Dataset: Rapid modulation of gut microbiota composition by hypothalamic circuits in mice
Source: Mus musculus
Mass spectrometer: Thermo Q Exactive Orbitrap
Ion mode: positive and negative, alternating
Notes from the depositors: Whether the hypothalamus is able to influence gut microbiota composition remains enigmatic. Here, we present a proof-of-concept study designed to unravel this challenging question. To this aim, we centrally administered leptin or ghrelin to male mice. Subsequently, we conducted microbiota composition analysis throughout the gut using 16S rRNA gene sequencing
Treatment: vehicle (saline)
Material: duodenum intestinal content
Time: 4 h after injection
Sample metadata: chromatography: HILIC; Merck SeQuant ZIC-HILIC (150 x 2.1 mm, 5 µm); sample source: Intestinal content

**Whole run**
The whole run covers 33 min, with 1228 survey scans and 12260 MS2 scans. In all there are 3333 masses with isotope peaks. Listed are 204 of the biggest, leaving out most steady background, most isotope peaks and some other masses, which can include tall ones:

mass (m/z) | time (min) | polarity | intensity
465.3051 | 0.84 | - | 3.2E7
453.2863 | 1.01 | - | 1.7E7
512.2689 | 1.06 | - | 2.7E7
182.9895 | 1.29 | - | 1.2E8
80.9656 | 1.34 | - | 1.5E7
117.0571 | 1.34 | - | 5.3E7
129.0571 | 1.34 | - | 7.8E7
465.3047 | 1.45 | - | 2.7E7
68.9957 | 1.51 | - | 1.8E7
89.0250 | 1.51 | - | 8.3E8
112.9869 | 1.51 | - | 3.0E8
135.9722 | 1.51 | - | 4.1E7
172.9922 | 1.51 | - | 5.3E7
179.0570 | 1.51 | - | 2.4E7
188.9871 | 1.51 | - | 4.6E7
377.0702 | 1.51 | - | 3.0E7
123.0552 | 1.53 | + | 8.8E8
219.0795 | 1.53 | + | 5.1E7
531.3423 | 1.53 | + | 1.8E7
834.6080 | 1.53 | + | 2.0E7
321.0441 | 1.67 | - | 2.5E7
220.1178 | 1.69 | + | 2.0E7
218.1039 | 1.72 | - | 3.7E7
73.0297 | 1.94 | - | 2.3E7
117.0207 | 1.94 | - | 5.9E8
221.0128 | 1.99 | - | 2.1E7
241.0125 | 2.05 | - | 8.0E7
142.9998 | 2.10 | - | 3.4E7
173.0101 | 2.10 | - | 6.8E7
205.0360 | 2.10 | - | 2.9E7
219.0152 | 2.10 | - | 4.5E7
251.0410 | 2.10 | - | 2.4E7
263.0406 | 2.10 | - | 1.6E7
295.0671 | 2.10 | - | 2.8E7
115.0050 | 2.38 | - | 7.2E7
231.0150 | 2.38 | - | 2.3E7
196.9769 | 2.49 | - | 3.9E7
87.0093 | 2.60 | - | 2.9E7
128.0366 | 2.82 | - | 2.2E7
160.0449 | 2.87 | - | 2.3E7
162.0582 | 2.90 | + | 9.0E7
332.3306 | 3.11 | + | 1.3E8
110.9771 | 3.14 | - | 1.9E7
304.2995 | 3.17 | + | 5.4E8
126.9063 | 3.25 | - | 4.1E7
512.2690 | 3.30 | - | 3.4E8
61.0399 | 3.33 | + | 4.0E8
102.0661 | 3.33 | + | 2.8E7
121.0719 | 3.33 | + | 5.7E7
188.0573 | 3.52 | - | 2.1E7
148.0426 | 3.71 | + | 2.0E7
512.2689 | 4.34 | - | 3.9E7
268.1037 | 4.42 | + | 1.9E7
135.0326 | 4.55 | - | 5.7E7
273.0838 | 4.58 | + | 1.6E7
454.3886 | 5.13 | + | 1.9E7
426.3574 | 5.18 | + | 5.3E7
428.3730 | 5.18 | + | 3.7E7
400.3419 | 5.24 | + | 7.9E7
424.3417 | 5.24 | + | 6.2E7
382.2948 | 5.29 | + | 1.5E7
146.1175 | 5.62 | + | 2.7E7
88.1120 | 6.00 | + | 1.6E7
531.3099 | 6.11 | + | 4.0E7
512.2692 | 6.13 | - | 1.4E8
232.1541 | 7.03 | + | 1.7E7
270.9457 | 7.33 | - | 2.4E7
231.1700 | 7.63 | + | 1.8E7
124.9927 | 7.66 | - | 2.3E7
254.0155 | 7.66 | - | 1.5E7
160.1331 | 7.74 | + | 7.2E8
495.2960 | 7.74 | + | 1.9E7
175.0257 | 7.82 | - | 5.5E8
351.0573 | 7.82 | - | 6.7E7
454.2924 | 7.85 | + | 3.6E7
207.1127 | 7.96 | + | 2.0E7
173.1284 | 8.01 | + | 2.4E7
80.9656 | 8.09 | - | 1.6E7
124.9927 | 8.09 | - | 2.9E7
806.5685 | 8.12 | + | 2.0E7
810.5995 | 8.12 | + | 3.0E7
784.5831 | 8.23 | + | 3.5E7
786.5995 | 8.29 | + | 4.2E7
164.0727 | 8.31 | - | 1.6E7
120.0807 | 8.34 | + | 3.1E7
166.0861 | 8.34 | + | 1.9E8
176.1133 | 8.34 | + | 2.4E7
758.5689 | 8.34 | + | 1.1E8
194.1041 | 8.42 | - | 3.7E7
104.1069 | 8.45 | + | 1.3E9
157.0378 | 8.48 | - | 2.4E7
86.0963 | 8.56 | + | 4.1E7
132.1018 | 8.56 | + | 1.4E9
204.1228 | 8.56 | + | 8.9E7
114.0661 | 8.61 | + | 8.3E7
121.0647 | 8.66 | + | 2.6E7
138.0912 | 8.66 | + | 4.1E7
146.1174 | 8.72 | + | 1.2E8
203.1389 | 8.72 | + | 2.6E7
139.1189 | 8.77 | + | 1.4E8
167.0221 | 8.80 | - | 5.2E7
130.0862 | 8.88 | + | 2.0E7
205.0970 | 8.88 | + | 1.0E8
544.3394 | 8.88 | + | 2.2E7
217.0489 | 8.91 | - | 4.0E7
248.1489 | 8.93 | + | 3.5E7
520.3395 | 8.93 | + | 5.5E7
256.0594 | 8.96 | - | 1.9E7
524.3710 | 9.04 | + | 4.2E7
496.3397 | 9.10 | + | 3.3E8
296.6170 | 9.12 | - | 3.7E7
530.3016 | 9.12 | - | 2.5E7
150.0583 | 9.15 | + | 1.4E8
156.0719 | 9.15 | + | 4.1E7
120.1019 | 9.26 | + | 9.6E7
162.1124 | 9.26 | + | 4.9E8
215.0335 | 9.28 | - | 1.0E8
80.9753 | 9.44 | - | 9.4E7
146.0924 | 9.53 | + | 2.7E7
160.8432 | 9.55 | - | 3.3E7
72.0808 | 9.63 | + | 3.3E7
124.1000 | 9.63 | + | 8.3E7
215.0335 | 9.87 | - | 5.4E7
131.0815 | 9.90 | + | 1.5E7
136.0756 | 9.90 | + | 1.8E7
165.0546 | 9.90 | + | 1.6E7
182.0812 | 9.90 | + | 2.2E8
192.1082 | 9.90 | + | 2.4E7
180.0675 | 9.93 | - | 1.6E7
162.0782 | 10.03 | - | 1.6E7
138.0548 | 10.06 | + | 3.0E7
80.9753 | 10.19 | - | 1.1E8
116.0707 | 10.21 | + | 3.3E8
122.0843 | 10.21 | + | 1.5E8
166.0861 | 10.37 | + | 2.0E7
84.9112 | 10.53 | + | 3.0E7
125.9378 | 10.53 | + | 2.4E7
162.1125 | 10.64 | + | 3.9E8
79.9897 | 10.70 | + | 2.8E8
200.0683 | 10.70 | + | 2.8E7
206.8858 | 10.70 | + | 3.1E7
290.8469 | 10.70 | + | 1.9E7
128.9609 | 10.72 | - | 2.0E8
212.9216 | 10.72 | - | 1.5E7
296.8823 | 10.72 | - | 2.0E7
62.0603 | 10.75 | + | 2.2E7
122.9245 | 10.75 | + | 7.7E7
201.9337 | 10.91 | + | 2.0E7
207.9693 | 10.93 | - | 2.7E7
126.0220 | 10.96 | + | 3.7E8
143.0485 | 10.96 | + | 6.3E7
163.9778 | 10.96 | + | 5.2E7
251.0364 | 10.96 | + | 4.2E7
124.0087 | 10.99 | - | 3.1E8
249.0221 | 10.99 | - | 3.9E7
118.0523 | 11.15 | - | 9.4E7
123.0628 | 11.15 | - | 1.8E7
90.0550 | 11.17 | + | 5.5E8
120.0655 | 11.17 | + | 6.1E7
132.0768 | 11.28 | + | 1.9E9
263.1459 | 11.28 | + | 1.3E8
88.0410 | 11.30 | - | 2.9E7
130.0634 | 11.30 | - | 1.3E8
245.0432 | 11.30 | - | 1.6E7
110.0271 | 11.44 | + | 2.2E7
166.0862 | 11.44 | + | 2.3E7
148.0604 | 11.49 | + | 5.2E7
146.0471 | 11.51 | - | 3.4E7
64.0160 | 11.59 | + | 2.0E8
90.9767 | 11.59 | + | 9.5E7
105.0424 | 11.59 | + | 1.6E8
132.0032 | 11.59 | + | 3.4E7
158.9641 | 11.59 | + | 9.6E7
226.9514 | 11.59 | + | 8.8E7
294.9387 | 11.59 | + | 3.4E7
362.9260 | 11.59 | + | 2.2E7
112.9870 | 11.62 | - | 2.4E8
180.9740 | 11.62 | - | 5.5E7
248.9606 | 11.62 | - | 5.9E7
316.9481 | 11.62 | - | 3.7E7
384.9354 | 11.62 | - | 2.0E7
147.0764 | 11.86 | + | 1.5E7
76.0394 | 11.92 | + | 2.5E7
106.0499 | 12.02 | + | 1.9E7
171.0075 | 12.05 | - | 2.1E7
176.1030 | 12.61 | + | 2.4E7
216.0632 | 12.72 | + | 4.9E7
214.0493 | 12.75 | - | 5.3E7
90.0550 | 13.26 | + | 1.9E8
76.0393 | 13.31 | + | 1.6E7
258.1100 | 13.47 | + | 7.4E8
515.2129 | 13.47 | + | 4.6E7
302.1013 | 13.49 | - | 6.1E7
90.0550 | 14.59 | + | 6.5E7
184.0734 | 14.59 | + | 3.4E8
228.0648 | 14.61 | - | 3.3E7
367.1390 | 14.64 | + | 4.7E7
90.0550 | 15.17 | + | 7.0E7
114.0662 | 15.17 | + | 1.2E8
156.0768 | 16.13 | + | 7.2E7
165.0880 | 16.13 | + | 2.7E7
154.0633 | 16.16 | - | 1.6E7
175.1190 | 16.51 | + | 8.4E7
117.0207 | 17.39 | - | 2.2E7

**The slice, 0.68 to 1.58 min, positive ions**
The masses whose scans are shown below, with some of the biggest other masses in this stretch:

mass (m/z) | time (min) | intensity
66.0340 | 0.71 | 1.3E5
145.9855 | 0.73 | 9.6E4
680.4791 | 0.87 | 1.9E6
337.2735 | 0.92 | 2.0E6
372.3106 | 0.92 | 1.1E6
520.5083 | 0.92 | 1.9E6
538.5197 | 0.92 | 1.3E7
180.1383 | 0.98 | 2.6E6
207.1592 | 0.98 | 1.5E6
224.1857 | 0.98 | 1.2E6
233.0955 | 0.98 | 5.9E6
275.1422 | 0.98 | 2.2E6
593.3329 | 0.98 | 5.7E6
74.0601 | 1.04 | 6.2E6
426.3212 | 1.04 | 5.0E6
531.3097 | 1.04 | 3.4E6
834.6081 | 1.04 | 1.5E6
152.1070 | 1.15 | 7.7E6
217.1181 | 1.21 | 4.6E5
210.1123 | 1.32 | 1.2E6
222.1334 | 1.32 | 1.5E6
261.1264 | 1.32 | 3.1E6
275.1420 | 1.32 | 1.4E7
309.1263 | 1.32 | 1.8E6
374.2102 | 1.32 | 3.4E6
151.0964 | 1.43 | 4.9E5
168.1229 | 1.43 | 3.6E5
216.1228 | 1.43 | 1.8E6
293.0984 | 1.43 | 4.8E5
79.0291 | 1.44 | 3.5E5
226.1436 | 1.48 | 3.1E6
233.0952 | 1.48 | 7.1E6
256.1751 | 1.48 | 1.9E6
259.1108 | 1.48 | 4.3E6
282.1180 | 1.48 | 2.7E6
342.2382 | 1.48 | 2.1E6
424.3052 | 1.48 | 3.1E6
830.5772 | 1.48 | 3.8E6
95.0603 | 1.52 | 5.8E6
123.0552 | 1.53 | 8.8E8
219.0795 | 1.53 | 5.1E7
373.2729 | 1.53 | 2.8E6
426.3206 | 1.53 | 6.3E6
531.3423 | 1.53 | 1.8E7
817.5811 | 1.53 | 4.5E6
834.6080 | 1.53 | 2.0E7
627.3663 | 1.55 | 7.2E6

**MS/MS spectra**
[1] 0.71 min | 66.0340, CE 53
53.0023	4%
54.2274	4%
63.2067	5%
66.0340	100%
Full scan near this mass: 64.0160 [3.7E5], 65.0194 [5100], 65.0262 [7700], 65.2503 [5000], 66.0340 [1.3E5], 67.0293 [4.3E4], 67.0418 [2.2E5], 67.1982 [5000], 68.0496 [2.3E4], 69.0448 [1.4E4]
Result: Tentative composition C4H4N+. Another ion of the same compound would help confirm this.

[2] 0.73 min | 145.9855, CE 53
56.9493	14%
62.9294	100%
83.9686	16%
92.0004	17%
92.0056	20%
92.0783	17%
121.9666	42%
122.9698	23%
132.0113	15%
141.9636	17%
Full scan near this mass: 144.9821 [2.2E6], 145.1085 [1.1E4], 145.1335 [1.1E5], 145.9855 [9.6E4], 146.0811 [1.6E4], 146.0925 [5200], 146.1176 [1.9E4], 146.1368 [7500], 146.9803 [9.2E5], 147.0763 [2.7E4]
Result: Likely inorganic or metal-containing ion.

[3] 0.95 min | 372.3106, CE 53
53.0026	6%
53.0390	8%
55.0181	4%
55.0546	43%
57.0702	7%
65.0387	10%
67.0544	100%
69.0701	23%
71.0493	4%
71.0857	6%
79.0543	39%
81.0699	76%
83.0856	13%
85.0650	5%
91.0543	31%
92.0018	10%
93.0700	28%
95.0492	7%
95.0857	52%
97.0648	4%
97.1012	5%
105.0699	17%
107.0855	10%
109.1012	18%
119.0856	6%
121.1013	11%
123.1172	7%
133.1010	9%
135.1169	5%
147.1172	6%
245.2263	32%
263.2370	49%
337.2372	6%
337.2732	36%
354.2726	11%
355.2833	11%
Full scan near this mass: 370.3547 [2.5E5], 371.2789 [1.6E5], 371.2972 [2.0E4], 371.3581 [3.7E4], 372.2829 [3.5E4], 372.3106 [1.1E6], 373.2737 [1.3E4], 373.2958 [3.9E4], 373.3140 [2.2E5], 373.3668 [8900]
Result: Tentatively the lipid MG 18:2 (C21H38O4, [M+NH4]+).
Annotated peaks: 53.0026 C3HO+; 53.0390 C4H5+; 55.0546 C4H7+; 57.0702 C4H9+; 65.0387 C5H5+; 67.0544 C5H7+; 69.0701 C5H9+; 71.0857 C5H11+; 79.0543 C6H7+; 81.0699 C6H9+; 83.0856 C6H11+; 85.0650 C5H9O+; 91.0543 C7H7+; 93.0700 C7H9+; 95.0492 C6H7O+; 95.0857 C7H11+; 97.1012 C7H13+; 105.0699 C8H9+; 107.0855 C8H11+; 109.1012 C8H13+; 119.0856 C9H11+; 121.1013 C9H13+; 123.1172 C9H15+; 133.1010 C10H13+; 135.1169 C10H15+; 147.1172 C11H15+; 245.2263 C18H29+; 263.2370 C18H31O+; 337.2732 C21H37O3+ (loss of H2O + NH3)

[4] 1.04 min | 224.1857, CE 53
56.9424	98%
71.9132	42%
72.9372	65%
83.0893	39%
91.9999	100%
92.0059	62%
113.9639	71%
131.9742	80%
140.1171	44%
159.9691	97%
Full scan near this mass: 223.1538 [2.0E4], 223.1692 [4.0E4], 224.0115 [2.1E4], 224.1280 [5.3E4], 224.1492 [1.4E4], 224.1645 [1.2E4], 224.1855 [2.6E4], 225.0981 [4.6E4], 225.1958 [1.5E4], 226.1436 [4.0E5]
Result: Composition C10H26NO4+; not identified further. A better scan would help confirm this. Much of the strong signal is not assigned to this ion. The spectrum may be mixed.

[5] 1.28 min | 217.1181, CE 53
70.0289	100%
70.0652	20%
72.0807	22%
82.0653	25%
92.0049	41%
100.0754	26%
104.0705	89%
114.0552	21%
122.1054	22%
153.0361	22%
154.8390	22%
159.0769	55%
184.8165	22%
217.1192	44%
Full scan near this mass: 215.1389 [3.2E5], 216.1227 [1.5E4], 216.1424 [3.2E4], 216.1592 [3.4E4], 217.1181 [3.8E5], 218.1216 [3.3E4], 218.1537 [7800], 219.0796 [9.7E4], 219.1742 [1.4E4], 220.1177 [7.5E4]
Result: Tentative composition C9H17N2O4+.
Annotated peaks: 70.0289 C3H4NO+; 70.0652 C4H8N+; 72.0807 C4H10N+; 82.0653 C5H8N+; 100.0754 C5H10NO+; 104.0705 C4H10NO2+; 114.0552 C5H8NO2+; 159.0769 C6H11N2O3+ (loss of C3H6O); 217.1192 precursor

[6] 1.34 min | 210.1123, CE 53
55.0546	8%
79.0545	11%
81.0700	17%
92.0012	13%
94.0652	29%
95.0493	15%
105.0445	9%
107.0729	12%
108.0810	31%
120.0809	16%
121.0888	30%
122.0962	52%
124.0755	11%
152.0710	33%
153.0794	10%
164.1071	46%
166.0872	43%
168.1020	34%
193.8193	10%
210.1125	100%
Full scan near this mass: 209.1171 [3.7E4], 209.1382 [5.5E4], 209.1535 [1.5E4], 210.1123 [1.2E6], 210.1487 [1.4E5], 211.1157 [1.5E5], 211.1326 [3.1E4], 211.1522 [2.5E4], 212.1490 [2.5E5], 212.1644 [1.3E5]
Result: Likely formula C11H15NO3 ([M+H]+, ion C11H16NO3+).
Annotated peaks: 55.0546 C4H7+; 79.0545 C6H7+; 81.0700 C6H9+; 94.0652 C6H8N+; 95.0493 C6H7O+; 107.0729 C7H9N+•; 108.0810 C7H10N+; 120.0809 C8H10N+ (loss of C3H6O3); 121.0888 C8H11N+•; 122.0962 C8H12N+ (loss of C3H4O3); 124.0755 C7H10NO+ (loss of C4H6O2); 152.0710 C8H10NO2+ (loss of C3H6O); 153.0794 C8H11NO2+•; 164.1071 C10H14NO+ (loss of CH2O2); 166.0872 C9H12NO2+ (loss of C2H4O); 168.1020 C9H14NO2+ (loss of C2H2O); 210.1125 precursor

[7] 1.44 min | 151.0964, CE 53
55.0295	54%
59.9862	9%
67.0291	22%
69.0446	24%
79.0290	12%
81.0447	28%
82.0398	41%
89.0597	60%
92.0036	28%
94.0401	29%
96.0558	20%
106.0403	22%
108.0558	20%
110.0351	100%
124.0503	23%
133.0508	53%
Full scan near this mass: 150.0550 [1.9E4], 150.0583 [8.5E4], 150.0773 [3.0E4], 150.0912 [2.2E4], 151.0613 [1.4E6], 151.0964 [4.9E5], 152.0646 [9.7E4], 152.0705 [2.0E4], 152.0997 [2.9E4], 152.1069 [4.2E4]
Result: Composition C6H15O4+; not identified further. The spectrum may be mixed.

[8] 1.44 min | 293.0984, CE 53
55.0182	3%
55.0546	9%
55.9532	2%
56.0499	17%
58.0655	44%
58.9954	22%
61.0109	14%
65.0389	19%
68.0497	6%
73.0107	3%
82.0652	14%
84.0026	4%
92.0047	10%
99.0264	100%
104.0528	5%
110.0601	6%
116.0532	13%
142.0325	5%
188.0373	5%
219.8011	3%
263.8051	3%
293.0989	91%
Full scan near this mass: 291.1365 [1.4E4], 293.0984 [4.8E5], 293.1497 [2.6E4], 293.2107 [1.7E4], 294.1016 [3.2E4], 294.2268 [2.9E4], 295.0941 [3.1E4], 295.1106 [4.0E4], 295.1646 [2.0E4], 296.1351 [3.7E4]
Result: Tentative composition C11H21N2O3S2+.
Annotated peaks: 55.0546 C4H7+; 56.0499 C3H6N+; 58.0655 C3H8N+; 58.9954 C2H3S+; 61.0109 C2H5S+; 65.0389 C5H5+; 68.0497 C4H6N+; 82.0652 C5H8N+; 99.0264 C5H7S+; 104.0528 C4H10NS+; 110.0601 C6H8NO+; 116.0532 C5H10NS+; 142.0325 C6H8NOS+; 188.0373 C7H10NO3S+; 293.0989 precursor
Possible structures for C11H20N2O3S2 [M+H]+ (probability): CSCCC(NC(=O)C1CSC(C)(C)N1)C(=O)O (in silico) (0.16); something else (0.84)

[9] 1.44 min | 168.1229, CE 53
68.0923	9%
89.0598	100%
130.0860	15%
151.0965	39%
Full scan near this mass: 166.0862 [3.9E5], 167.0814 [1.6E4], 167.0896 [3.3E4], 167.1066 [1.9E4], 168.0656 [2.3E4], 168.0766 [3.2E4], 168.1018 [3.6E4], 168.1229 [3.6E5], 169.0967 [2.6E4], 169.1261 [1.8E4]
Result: [M+NH4]+ of C6H14O4, probably Triethylene glycol, OCCOCCOCCO. Likely class: Organooxygen compounds.
Annotated peaks: 89.0598 C4H9O2+ (piece *CCOCCO); 151.0965 C6H15O4+ (loss of NH3)
Possible structures for C6H14O4 [M+NH4]+ (probability): Triethylene glycol, OCCOCCOCCO (0.77); something else (0.23)

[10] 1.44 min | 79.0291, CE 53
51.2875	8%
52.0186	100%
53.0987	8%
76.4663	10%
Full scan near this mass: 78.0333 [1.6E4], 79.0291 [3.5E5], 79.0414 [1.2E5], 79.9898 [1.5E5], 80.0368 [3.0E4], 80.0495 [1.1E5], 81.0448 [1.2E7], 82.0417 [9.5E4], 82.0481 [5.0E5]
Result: Likely formula C4H2N2 ([M+H]+, ion C4H3N2+). A better scan would help confirm this.
Annotated peaks: 52.0186 C3H2N+ (loss of HCN)

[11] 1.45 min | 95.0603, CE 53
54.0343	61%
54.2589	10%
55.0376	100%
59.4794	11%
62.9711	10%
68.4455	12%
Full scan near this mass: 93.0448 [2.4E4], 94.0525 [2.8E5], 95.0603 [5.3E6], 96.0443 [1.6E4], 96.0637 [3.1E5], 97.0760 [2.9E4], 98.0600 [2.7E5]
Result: Composition C5H7N2+; not identified further. Much of the strong signal is not assigned to this ion.

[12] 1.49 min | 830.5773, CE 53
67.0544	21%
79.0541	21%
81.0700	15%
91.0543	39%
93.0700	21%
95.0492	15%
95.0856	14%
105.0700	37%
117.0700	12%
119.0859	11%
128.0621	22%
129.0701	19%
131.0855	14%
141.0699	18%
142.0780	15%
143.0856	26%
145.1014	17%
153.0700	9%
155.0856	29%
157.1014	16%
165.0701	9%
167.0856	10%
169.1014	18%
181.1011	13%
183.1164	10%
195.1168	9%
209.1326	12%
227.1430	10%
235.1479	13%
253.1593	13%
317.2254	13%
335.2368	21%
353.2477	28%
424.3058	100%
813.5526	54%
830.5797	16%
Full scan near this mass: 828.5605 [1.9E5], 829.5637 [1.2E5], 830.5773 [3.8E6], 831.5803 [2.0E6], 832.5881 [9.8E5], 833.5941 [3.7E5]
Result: Tentative composition C48H80NO10+.
Annotated peaks: 67.0544 C5H7+; 79.0541 C6H7+; 81.0700 C6H9+; 91.0543 C7H7+; 93.0700 C7H9+; 95.0492 C6H7O+; 95.0856 C7H11+; 105.0700 C8H9+; 117.0700 C9H9+; 119.0859 C9H11+; 128.0621 C10H8+•; 129.0701 C10H9+; 131.0855 C10H11+; 141.0699 C11H9+; 142.0780 C11H10+•; 143.0856 C11H11+; 145.1014 C11H13+; 153.0700 C12H9+; 155.0856 C12H11+; 157.1014 C12H13+; 165.0701 C13H9+; 167.0856 C13H11+; 169.1014 C13H13+; 181.1011 C14H13+; 183.1164 C14H15+; 195.1168 C15H15+; 209.1326 C16H17+; 227.1430 C16H19O+; 235.1479 C18H19+; 253.1593 C18H21O+; 335.2368 C24H31O+; 353.2477 C24H33O2+; 424.3058 C24H42NO5+; 813.5526 C48H77O10+ (loss of NH3); 830.5797 precursor

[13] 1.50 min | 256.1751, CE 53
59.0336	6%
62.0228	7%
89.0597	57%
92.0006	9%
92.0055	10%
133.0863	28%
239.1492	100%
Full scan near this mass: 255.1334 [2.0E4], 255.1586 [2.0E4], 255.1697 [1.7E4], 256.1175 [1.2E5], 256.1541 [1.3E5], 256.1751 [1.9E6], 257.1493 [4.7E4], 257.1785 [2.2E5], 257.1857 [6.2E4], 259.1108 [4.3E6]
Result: [M+NH4]+ of C10H22O6, probably pentaethylene glycol, OCCOCCOCCOCCOCCO. Likely class: Organooxygen compounds.
Annotated peaks: 89.0597 C4H9O2+ (piece *CCOCCO); 133.0863 C6H13O3+ (piece *CCOCCOCCO); 239.1492 C10H23O6+ (loss of NH3)
Possible structures for C10H22O6 [M+NH4]+ (probability): pentaethylene glycol, OCCOCCOCCOCCOCCO (0.88); something else (0.12)

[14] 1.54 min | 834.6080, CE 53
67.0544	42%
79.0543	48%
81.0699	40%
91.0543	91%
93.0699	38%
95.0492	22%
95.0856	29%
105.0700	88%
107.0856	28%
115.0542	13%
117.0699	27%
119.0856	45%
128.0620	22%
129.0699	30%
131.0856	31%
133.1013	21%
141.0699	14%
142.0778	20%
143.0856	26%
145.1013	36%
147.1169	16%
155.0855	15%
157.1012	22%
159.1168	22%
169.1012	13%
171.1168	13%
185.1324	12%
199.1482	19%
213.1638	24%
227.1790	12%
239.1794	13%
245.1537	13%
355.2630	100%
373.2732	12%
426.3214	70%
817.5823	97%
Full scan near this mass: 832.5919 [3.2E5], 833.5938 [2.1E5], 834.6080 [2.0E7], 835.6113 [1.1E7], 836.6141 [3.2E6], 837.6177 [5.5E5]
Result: [2M+NH4]+ of C24H40O5; best candidate, uncertain: cholic acid, CC(CCC(=O)O)C1CCC2C3C(O)CC4CC(O)CCC4(C)C3CC(O)C12C. Likely class: Steroids and steroid derivatives. Another ion of the same compound would help confirm this.
Annotated peaks: 67.0544 C5H7+; 79.0543 C6H7+; 81.0699 C6H9+; 91.0543 C7H7+; 93.0699 C7H9+; 95.0492 C6H7O+; 95.0856 C7H11+; 105.0700 C8H9+; 107.0856 C8H11+; 115.0542 C9H7+; 117.0699 C9H9+; 119.0856 C9H11+; 128.0620 C10H8+•; 129.0699 C10H9+; 131.0856 C10H11+; 133.1013 C10H13+; 141.0699 C11H9+; 142.0778 C11H10+•; 143.0856 C11H11+; 145.1013 C11H13+; 147.1169 C11H15+; 155.0855 C12H11+; 157.1012 C12H13+; 159.1168 C12H15+; 169.1012 C13H13+; 171.1168 C13H15+; 185.1324 C14H17+; 199.1482 C15H19+; 213.1638 C16H21+; 227.1790 C17H23+; 239.1794 C18H23+; 245.1537 C16H21O2+; 355.2630 C24H35O2+; 373.2732 C24H37O3+; 426.3214 C24H44NO5+; 817.5823 C48H81O10+ (loss of NH3)

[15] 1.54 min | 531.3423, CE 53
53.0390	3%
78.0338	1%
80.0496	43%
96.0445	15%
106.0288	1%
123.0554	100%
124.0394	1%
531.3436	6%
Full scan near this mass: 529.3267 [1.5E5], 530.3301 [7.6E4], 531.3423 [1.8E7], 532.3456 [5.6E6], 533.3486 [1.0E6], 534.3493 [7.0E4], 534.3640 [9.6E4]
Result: Tentative formulas, best first: C30H47N2O6+, score 0.80. If C30H47N2O6+: fragment formulas: 123.0554 C6H7N2O+, 96.0445 C5H6NO+, 80.0496 C5H6N+. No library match.

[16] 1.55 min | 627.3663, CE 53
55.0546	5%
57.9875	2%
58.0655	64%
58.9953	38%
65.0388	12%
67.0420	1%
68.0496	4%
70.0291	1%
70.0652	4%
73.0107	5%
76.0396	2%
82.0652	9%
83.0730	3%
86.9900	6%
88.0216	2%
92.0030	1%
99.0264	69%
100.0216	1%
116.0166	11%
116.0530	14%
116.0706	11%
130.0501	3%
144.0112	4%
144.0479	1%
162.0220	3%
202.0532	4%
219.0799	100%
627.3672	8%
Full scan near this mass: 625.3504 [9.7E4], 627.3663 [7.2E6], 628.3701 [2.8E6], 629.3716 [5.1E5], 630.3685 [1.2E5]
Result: By mass alone: 116.0706 C5H10NO2+, 82.0652 C5H8N+, 65.0388 C5H5+, 58.0655 C3H8N+, 55.0546 C4H7+. No confident formula. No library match.

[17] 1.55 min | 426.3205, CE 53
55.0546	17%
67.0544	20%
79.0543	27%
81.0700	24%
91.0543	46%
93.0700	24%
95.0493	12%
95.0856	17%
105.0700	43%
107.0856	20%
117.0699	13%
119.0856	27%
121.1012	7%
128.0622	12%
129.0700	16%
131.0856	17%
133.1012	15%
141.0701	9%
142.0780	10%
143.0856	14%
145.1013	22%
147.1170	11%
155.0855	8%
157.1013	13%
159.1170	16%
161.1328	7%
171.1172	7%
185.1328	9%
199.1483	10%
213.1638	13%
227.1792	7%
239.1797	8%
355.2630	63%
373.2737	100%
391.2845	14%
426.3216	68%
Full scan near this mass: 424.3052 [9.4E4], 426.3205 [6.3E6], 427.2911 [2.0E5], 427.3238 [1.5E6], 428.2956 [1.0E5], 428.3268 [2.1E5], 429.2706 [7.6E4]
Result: Comes out with scan 14, and together they fit one molecule, C24H40O5, as [2M+NH4]+ there and [M+NH4]+ here. cholic acid, C24H40O5, [M+NH4]+, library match (level 2). SMILES CC12C(O)CC3C(C(O)CC4CC(O)CCC43C)C1CCC2C(C)CCC(=O)O. Class: Lipids and lipid-like molecules / Steroids and steroid derivatives.
Annotated peaks: 55.0546 C4H7+; 67.0544 C5H7+; 79.0543 C6H7+; 81.0700 C6H9+; 91.0543 C7H7+; 93.0700 C7H9+; 95.0856 C7H11+; 105.0700 C8H9+; 107.0856 C8H11+; 117.0699 C9H9+; 119.0856 C9H11+; 121.1012 C9H13+; 131.0856 C10H11+; 133.1012 C10H13+; 143.0856 C11H11+; 145.1013 C11H13+; 147.1170 C11H15+; 157.1013 C12H13+; 159.1170 C12H15+; 161.1328 C12H17+; 171.1172 C13H15+; 185.1328 C14H17+; 199.1483 C15H19+; 213.1638 C16H21+; 227.1792 C17H23+; 355.2630 C24H35O2+; 373.2737 C24H37O3+ (loss of 2 H2O + NH3); 391.2845 C24H39O4+ (loss of H2O + NH3); 426.3216 precursor

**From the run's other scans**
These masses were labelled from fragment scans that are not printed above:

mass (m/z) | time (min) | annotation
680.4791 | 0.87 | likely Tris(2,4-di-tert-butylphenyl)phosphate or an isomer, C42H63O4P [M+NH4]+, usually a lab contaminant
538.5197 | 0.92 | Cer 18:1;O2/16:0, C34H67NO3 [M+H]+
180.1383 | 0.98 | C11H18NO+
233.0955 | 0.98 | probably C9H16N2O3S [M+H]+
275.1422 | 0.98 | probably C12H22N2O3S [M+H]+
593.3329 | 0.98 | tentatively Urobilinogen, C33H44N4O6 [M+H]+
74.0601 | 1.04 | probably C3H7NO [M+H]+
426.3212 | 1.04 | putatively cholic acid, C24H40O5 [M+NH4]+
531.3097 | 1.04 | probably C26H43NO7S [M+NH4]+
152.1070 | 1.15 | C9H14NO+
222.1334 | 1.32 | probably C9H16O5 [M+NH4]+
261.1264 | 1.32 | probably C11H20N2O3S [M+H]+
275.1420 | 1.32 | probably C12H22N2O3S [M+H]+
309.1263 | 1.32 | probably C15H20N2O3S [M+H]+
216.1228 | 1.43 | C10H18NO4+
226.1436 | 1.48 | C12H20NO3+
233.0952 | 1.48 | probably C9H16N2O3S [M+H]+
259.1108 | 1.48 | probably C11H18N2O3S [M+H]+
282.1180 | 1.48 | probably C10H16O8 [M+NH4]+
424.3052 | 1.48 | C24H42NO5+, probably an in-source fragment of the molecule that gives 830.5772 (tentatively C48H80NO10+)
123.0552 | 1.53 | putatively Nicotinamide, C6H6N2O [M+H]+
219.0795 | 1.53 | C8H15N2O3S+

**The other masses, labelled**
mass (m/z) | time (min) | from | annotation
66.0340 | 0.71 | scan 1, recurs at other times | tentatively C4H4N+ (perhaps background, or a peak's tail)
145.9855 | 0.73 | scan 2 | probably an inorganic or metal-containing ion
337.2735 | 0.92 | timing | probably [M+H-H2O]+ of the molecule that gives 372.3106 (tentatively MG 18:2)
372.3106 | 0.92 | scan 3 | tentatively MG 18:2, C21H38O4 [M+NH4]+
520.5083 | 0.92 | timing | probably [M+H-H2O]+ of the molecule that gives 538.5197 (Cer 18:1;O2/16:0)
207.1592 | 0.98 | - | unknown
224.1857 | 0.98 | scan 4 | probably C10H26NO4+ (the spectrum may be mixed)
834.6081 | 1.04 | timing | probably [2M+NH4]+ of the molecule that gives 426.3212 (putatively cholic acid)
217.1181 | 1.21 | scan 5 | tentatively C9H17N2O4+
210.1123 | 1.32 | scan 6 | probably C11H15NO3 [M+H]+
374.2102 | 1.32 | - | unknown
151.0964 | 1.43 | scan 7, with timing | probably [M+H]+ of the molecule that gives 168.1229 (likely Triethylene glycol), usually a lab contaminant
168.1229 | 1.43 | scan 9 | likely Triethylene glycol, C6H14O4 [M+NH4]+, usually a lab contaminant
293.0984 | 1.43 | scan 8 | tentatively C11H21N2O3S2+
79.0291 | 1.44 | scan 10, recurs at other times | probably C4H2N2 [M+H]+ (perhaps background, or a peak's tail)
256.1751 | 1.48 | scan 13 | likely pentaethylene glycol, C10H22O6 [M+NH4]+, usually a lab contaminant
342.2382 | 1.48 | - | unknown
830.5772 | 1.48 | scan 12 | tentatively C48H80NO10+
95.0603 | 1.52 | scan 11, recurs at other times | probably C5H7N2+ (the spectrum may be mixed) (perhaps background, or a peak's tail)
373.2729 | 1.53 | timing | probably [M+H-2H2O]+ of the molecule that gives 426.3206 (putatively cholic acid)
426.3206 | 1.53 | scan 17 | putatively cholic acid, C24H40O5 [M+NH4]+
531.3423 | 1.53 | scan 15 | unknown
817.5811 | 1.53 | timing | probably [2M+H]+ of the molecule that gives 426.3206 (putatively cholic acid)
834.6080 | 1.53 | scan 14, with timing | probably [2M+NH4]+ of the molecule that gives 426.3206 (putatively cholic acid)
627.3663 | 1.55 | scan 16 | unknown

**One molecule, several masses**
- At 0.92 min, 2 masses probably come from one molecule, Cer 18:1;O2/16:0 (C34H67NO3): 538.5197 [M+H]+ and 520.5083 [M+H-H2O]+.
- At 0.92 min, 2 masses probably come from one molecule, tentatively MG 18:2 (C21H38O4): 372.3106 [M+NH4]+ and 337.2735 [M+H-H2O]+.
- At 1.04 min, 2 masses probably come from one molecule, putatively cholic acid (C24H40O5): 426.3212 [M+NH4]+ and 834.6081 [2M+NH4]+.
- At 1.43 min, 2 masses probably come from one molecule, likely Triethylene glycol (C6H14O4), usually a lab contaminant: 168.1229 [M+NH4]+ and 151.0964 [M+H]+.
- At 1.53 min, 4 masses probably come from one molecule, putatively cholic acid (C24H40O5): 426.3206 [M+NH4]+, 373.2729 [M+H-2H2O]+, 817.5811 [2M+H]+ and 834.6080 [2M+NH4]+.